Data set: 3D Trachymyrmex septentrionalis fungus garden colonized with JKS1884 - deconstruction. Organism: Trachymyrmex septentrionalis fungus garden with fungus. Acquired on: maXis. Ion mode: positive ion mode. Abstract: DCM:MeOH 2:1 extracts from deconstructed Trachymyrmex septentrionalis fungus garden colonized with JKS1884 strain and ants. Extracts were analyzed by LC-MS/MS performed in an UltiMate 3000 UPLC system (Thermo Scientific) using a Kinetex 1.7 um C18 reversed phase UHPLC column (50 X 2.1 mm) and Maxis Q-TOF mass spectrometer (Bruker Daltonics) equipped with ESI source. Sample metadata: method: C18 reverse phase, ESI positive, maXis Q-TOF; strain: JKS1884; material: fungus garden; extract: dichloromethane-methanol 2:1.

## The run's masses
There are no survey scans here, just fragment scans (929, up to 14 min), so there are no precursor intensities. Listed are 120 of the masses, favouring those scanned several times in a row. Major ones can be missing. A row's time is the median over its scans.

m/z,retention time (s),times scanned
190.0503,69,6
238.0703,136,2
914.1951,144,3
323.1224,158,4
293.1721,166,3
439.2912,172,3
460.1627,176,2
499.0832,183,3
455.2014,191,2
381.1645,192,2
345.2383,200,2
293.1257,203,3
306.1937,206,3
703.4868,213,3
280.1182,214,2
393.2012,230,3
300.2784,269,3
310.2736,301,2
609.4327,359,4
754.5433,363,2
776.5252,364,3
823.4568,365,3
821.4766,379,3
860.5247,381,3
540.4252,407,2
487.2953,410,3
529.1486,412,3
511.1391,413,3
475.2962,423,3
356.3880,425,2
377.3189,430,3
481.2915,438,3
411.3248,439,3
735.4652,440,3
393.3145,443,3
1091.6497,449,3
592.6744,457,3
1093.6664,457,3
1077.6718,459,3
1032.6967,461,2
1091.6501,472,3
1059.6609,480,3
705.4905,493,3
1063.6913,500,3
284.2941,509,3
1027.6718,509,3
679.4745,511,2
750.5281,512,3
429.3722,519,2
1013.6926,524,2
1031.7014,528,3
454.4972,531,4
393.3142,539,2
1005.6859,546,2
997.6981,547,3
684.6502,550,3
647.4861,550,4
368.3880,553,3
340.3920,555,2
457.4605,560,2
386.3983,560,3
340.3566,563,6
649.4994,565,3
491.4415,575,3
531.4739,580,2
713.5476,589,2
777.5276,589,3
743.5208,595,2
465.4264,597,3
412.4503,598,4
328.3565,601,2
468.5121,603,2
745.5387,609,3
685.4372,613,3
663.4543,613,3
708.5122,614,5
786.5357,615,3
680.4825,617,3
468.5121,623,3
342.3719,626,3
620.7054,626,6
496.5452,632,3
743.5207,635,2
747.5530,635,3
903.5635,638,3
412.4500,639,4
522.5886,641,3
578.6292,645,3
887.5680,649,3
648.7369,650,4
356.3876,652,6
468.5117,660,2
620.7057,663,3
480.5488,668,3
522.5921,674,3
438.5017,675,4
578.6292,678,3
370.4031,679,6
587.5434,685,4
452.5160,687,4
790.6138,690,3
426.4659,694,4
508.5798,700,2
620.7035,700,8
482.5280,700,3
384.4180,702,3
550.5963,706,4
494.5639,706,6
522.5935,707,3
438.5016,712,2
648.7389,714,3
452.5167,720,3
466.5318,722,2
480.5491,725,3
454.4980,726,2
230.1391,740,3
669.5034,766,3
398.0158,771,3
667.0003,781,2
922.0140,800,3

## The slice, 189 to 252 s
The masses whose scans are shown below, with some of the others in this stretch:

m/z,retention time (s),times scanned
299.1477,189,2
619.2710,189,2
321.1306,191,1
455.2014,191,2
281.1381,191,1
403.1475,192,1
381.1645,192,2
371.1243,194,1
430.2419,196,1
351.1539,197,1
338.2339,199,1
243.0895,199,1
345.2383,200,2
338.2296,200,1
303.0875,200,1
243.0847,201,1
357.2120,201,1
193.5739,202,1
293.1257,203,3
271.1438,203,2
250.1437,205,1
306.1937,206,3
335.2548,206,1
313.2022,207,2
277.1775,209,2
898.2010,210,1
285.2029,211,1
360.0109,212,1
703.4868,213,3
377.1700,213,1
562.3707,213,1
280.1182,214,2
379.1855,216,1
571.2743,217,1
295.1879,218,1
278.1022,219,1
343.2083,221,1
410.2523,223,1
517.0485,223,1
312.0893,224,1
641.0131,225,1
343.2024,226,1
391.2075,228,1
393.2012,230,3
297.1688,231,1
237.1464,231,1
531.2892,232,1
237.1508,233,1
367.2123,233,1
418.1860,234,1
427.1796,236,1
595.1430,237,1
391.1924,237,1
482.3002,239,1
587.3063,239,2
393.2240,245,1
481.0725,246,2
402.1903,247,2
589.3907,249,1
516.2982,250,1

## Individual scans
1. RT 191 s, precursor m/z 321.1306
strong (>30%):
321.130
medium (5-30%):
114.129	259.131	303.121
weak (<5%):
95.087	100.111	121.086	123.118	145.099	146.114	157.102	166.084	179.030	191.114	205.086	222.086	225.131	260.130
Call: Ion formula C15H22NaO6+; adduct and structure open.

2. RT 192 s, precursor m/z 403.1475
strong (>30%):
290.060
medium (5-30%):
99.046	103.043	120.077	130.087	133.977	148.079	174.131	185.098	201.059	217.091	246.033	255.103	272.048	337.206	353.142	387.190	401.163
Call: Ion formula probably C18H24N2NaO7+. Another ion of the same compound would help confirm this. Some main peaks are unassigned, so the spectrum may be mixed.

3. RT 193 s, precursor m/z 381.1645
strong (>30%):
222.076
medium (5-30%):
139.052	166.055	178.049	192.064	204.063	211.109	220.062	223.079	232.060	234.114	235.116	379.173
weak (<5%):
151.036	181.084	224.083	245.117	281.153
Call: Ion formula probably C18H25N2O7+. (p = 0.60).
Annotated peaks:
  178.049 = C9H8NO3+
  222.076 = C11H12NO4+ (loss of C7H13NO3)
  232.060 = C12H10NO4+ (loss of C6H15NO3)
  234.114 = C13H16NO3+ (loss of C5H9NO4)
  245.117 = C15H17O3+ (loss of C3H8N2O4)

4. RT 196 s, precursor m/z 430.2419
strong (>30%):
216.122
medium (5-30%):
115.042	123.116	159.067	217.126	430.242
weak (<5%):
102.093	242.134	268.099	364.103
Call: [M+H]+ of C21H35NO8; best candidate, uncertain: COC(=O)CCC(=O)OCCN1C(C)(C)CC(OC(=O)CCC(=O)OC)CC1(C)C. This scan alone may not settle the call. (p = 0.54).
Structure candidates for C21H35NO8 [M+H]+, most likely first:
  0.54 COC(=O)CCC(=O)OCCN1C(C)(C)CC(OC(=O)CCC(=O)OC)CC1(C)C
  0.46 not listed
Annotated peaks:
  123.116 = C9H15+
  159.067 = C10H9NO+•
  216.122 = C10H18NO4+
  430.242 = precursor

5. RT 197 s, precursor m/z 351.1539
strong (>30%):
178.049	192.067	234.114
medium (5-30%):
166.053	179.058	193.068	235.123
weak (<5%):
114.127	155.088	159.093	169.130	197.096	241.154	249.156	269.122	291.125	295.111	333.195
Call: C17H23N2O6+; most likely C17H22N2O6 as [M+H]+. No structure assigned. (p = 0.73).
Structure candidates for C17H22N2O6 [M+H]+, most likely first:
  0.15 CC(C)CC(C(=O)NC(C)C(=O)O)N1Cc2c(O)cc(O)cc2C1=O (in silico)
  0.85 not listed
Annotated peaks:
  114.127 = C7H16N+
  166.053 = C11H6N2+•
  178.049 = C9H8NO3+ (loss of C8H15NO3)
  192.067 = C10H10NO3+ (loss of C7H13NO3)
  234.114 = C13H16NO3+ (loss of C4H7NO3)
  235.123 = C16H15N2+

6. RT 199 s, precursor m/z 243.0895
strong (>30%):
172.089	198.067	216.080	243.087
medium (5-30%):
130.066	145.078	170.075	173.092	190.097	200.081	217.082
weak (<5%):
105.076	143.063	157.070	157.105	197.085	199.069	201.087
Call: Mass differences fit HCN to 216.080. By mass alone: 130.066 C9H8N+.

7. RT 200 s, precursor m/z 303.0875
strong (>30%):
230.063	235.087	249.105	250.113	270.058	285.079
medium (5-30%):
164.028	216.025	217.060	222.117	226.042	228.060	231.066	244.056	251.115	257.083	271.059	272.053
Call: Mass differences fit H2O to 285.079, CH2O2 to 257.083.

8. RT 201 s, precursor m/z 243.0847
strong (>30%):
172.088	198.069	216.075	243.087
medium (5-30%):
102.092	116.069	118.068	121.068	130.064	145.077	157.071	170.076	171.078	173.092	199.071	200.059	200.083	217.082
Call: Ion formula probably C11H15O6+. The call may need more than this one scan. Some main peaks are unassigned, so the spectrum may be mixed.

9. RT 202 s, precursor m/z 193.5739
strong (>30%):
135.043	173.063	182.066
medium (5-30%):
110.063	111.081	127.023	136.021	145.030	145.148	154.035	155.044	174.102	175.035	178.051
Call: No confident match or formula.

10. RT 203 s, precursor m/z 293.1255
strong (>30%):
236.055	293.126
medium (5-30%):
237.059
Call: [M+Na]+ of C16H18N2O2, probably Quinolactacin A, CCC(C)C1N=C(O)c2c1n(C)c1ccccc1c2=O. (p = 0.74).
Structure candidates for C16H18N2O2 [M+Na]+, most likely first:
  0.74 Quinolactacin A, CCC(C)C1N=C(O)c2c1n(C)c1ccccc1c2=O
  0.04 Quinolactacin E, CC(C)CC1NC(=O)c2c1n(C)c1ccccc1c2=O
  0.22 not listed
Annotated peaks:
  236.055 = C12H9N2NaO2+•
  293.126 = precursor

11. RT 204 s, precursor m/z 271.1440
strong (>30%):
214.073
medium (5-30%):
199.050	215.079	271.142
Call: Appears at about the same time as scan 10, and together they fit one molecule, C16H18N2O2, as [M+Na]+ there and [M+H]+ here. Putatively Quinolactacin A (C16H18N2O2, [M+H]+): CCC(C)C1NC(=O)c2c1n(C)c1ccccc1c2=O.
Annotated peaks:
  199.050 = C11H7N2O2+ (loss of C5H12)
  214.073 = C12H10N2O2+•
  271.142 = precursor

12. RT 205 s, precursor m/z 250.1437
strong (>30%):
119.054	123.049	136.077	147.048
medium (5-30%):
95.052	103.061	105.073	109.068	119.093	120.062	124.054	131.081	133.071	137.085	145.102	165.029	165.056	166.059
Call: Ion formula C14H20NO3+; adduct and structure open. Some main peaks are unassigned, so the spectrum may be mixed.

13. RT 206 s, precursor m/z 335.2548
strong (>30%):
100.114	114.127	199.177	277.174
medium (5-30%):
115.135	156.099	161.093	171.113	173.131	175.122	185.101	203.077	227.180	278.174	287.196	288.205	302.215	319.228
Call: By mass alone: 114.127 C7H16N+.

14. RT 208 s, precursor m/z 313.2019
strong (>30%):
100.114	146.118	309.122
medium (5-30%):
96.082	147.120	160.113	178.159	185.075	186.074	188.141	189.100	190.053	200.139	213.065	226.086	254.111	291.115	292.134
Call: By mass alone: 160.113 C11H14N+, 146.118 C7H16NO2+, 96.082 C6H10N+.

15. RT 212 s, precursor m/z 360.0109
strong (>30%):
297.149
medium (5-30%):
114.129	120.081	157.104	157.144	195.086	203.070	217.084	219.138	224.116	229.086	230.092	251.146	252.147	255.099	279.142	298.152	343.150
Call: By mass alone: 120.081 C8H10N+.

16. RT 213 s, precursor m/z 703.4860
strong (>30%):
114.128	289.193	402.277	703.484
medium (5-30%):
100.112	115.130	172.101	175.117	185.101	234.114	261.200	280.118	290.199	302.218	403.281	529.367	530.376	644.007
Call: By mass alone: 114.128 C7H16N+, 100.112 C6H14N+.

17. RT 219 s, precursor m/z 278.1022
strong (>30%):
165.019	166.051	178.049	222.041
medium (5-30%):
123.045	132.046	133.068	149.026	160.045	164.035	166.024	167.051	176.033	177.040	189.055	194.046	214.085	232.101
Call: Ion formula C14H16NO5+; adduct and structure open. (p = 0.99).
Annotated peaks:
  123.045 = C7H7O2+ (loss of C7H9NO3)
  164.035 = C8H6NO3+ (loss of C6H10O2)
  165.019 = C8H5O4+ (loss of C6H11NO)
  166.051 = C8H8NO3+ (loss of C6H8O2)
  189.055 = C11H9O3+ (loss of C3H7NO2)
  194.046 = C9H8NO4+ (loss of C5H8O)
  222.041 = C10H8NO5+ (loss of C4H8)

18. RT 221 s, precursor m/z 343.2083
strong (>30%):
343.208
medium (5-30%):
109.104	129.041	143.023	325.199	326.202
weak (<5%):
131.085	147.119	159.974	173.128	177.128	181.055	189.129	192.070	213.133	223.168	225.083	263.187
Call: Mass differences fit H2O to 325.199.

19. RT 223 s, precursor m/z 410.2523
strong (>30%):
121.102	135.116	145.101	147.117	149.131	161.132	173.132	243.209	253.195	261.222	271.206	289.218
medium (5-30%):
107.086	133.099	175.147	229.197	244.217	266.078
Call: Ion formula probably C22H36NO6+. (p = 0.77).
Annotated peaks:
  107.086 = C8H11+
  121.102 = C9H13+
  135.116 = C10H15+
  145.101 = C11H13+
  147.117 = C11H15+
  161.132 = C12H17+
  173.132 = C13H17+
  253.195 = C19H25+
  261.222 = C18H29O+ (loss of C4H7NO5)
  266.078 = C13H14O6+•
  271.206 = C19H27O+ (loss of C3H9NO5)
  289.218 = C19H29O2+ (loss of C3H7NO4)

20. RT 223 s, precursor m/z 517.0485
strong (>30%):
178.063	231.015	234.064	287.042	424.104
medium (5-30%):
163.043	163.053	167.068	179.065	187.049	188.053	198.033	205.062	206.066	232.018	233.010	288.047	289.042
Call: C20H22ClN2O8S2+; most likely C20H21ClN2O8S2 as [M+H]+. No structure assigned. (p = 0.81). Class: Phenols.
Structure candidates for C20H21ClN2O8S2 [M+H]+, most likely first:
  0.41 COc1ccc(C2SSC34CC5(O)C(Cl)C=CC(O)C5ON3C(=O)C2NC4=O)c(O)c1OC
  0.07 COc1cc(C2SSC34CC5(O)C(Cl)C=CC(O)C5ON3C(=O)C2NC4=O)cc(O)c1OC
  0.06 COc1cc(OC)c(O)c(C2SSC34CC5(O)C(Cl)C=CC(O)C5ON3C(=O)C2NC4=O)c1
  0.46 not listed
Annotated peaks:
  163.043 = C6H11O3S+
  163.053 = C5H11N2O2S+
  167.068 = C5H15N2S2+
  178.063 = C7H13ClNO2+
  187.049 = C4H12ClN2O4+
  188.053 = C11H10NS+
  198.033 = C9H9ClNO2+
  234.064 = C11H10N2O4+•
  424.104 = C19H21ClN2O7+•

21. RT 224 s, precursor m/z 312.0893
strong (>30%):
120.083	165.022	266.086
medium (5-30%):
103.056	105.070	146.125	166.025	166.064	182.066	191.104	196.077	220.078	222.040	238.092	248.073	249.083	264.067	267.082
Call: Ion formula probably C14H18NO5S+. (p = 0.59).
Annotated peaks:
  105.070 = C8H9+
  165.022 = C5H9O4S+ (loss of C9H9NO)
  220.078 = C12H14NOS+ (loss of C2H4O4)
  222.040 = C10H8NO5+ (loss of C4H10S)
  248.073 = C13H14NO2S+ (loss of CH2O2 + H2O)
  266.086 = C13H16NO3S+ (loss of CH2O2)

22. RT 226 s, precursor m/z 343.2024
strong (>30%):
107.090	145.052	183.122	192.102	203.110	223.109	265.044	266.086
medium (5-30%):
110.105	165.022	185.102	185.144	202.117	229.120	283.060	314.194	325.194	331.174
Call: Mass differences fit H2O to 325.194.

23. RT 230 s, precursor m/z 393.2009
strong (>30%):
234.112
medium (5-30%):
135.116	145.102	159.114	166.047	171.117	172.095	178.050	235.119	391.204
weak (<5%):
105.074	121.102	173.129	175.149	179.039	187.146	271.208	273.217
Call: C20H29N2O6+; most likely C20H28N2O6 as [M+H]+. No structure assigned. (p = 0.77).
Annotated peaks:
  121.102 = C9H13+
  135.116 = C10H15+
  145.102 = C11H13+
  159.114 = C7H15N2O2+
  171.117 = C13H15+
  173.129 = C8H17N2O2+
  175.149 = C13H19+
  178.050 = C9H8NO3+
  234.112 = C13H16NO3+ (loss of C7H13NO3)
  235.119 = C10H19O6+ (loss of C10H10N2)

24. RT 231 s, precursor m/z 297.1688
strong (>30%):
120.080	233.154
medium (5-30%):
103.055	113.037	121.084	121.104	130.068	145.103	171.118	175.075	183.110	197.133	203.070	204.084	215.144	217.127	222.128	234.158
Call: Mass differences fit CH2O2 + H2O to 233.154. By mass alone: 120.080 C8H10N+, 103.055 C8H7+. Commonly read as 120.080 (phenylalanine immonium), though other structures fit.

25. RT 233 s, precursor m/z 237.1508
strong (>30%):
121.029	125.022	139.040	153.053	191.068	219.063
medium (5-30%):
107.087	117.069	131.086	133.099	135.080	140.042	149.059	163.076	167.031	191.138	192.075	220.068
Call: By mass alone: 139.040 C7H7O3+.

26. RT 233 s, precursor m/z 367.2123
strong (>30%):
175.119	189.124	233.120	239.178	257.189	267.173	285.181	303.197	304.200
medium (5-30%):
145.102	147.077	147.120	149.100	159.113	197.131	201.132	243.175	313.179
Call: Mass differences fit CH2O2 + H2O to 303.197.

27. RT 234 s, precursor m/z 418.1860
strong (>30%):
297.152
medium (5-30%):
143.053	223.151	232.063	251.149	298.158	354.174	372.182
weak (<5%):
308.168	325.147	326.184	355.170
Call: Ion formula probably C22H28NO7+. This scan alone may not settle the call. Some main peaks are unassigned, so the spectrum may be mixed.

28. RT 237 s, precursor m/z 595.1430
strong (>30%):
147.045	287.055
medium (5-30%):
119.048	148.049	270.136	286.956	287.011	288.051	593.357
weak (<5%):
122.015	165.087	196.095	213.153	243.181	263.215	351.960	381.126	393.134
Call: C30H27O13+; most likely C30H26O13 as [M+H]+. No structure assigned. (p = 0.74). Class: Flavonoids.
Annotated peaks:
  119.048 = C8H7O+
  147.045 = C9H7O2+
  287.055 = C15H11O6+
  393.134 = C23H21O6+

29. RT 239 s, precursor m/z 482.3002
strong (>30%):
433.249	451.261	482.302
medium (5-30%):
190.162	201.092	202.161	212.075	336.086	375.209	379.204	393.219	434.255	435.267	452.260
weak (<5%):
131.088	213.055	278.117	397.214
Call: Ion formula probably C28H40N3O4+. (p = 0.58).
Structure candidates for C28H39N3O4 [M+H]+, most likely first:
  0.34 Citrinadin B, CNC12CN3C(C)CCCC3CC1(O)C(C)(C)C1(C2)C(=O)Nc2c(C(=O)C3OC3(C)C)cccc21
  0.66 not listed
Annotated peaks:
  201.092 = C13H13O2+
  213.055 = C13H9O3+
  278.117 = C18H16NO2+
  379.204 = C23H27N2O3+ (loss of C5H13NO)
  393.219 = C24H29N2O3+ (loss of C4H11NO)
  397.214 = C23H29N2O4+ (loss of C5H11N)
  433.249 = C27H33N2O3+
  434.255 = C27H34N2O3+•
  435.267 = C27H35N2O3+ (loss of CH5NO)
  451.261 = C27H35N2O4+ (loss of CH5N)
  482.302 = precursor

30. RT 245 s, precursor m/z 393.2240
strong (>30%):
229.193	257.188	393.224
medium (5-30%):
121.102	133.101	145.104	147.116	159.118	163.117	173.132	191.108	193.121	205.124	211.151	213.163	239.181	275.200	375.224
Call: C20H34NaO6+; most likely C20H34O6 as [M+Na]+. No structure assigned. (p = 0.74).
Structure candidates for C20H34O6 [M+Na]+, most likely first:
  0.17 grayanotoxin III, CC1(O)CC23CC(O)C4(O)C(CC(O)C4(C)C)C(C)(O)C2CCC1C3O
  0.04 CC1(O)CC23CC1CCC2C(C)(O)C1CC(O)C(C)(C)C1(O)C(O)C3O
  0.04 CC1(O)C2CCC3(O)CC2(CC(O)C2(O)C1CC(O)C2(C)C)CC3(C)O
  0.03 CC1CCC2C(C)(CO)C(O)CCC2(C)C12CCC(CO)(CC(=O)O)O2
  0.72 not listed
Annotated peaks:
  121.102 = C9H13+
  133.101 = C10H13+
  147.116 = C11H15+
  159.118 = C12H15+
  191.108 = C12H15O2+
  239.181 = C18H23+
  257.188 = C16H26NaO+ (loss of C4H8O5)
  393.224 = precursor

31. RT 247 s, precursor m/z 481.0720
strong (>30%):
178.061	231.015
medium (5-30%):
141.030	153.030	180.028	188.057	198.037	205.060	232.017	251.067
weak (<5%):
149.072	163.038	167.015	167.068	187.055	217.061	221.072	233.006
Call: Ion formula probably C20H21N2O8S2+. (p = 0.81).
Annotated peaks:
  141.030 = C5H5N2O3+
  149.072 = C8H9N2O+
  153.030 = C6H5N2O3+
  188.057 = C8H14NS2+
  198.037 = C12H8NS+
  221.072 = C14H9N2O+

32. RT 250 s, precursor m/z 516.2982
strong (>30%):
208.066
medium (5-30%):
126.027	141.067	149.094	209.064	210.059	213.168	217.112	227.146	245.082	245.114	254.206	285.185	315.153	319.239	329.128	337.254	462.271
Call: Ion formula C26H46NO7S+; adduct and structure open. Some main peaks are unassigned, so the spectrum may be mixed.

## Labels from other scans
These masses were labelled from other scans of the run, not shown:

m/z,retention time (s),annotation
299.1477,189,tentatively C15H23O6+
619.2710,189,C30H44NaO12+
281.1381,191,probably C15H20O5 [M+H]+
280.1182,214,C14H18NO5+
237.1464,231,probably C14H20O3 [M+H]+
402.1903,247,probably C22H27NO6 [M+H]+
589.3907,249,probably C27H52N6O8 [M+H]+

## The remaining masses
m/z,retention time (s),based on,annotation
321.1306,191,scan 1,probably C15H22NaO6+
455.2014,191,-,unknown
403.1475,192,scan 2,tentatively C18H24N2NaO7+ (the spectrum may be mixed)
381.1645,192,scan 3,tentatively C18H25N2O7+
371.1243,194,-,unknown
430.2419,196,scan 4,"tentatively COC(=O)CCC(=O)OCCN1C(C)(C)CC(OC(=O)CCC(=O)OC)CC1(C)C, C21H35NO8 [M+H]+, usually a lab contaminant"
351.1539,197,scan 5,probably C17H22N2O6 [M+H]+
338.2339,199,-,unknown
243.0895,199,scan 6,unknown
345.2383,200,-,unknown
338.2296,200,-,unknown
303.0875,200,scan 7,unknown
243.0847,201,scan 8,tentatively C11H15O6+ (the spectrum may be mixed)
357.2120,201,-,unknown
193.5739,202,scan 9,unknown
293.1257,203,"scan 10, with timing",probably [M+Na]+ of the molecule that gives 271.1438 (putatively Quinolactacin A)
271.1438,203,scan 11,"putatively Quinolactacin A, C16H18N2O2 [M+H]+"
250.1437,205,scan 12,probably C14H20NO3+ (the spectrum may be mixed)
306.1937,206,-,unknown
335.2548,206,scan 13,unknown
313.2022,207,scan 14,unknown
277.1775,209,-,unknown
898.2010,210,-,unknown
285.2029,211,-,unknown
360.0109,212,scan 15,unknown
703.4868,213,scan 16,unknown
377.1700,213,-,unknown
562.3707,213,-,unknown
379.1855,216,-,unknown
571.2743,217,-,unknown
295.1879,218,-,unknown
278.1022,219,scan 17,C14H16NO5+
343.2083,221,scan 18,unknown
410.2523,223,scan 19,tentatively C22H36NO6+
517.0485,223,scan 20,probably C20H21ClN2O8S2 [M+H]+
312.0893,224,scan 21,tentatively C14H18NO5S+
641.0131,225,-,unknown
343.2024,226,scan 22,unknown
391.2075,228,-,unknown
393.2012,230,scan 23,probably C20H28N2O6 [M+H]+
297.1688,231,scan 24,unknown
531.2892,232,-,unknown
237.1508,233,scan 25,unknown
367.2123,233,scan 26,unknown
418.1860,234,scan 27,tentatively C22H28NO7+ (the spectrum may be mixed)
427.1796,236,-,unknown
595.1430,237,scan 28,probably C30H26O13 [M+H]+
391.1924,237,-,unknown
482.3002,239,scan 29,tentatively C28H40N3O4+
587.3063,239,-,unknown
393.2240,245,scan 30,probably C20H34O6 [M+Na]+
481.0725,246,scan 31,tentatively C20H21N2O8S2+
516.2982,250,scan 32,probably C26H46NO7S+ (the spectrum may be mixed)

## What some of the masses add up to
- At 203 s, 2 masses probably come from one molecule, putatively Quinolactacin A (C16H18N2O2): 271.1438 [M+H]+ and 293.1257 [M+Na]+.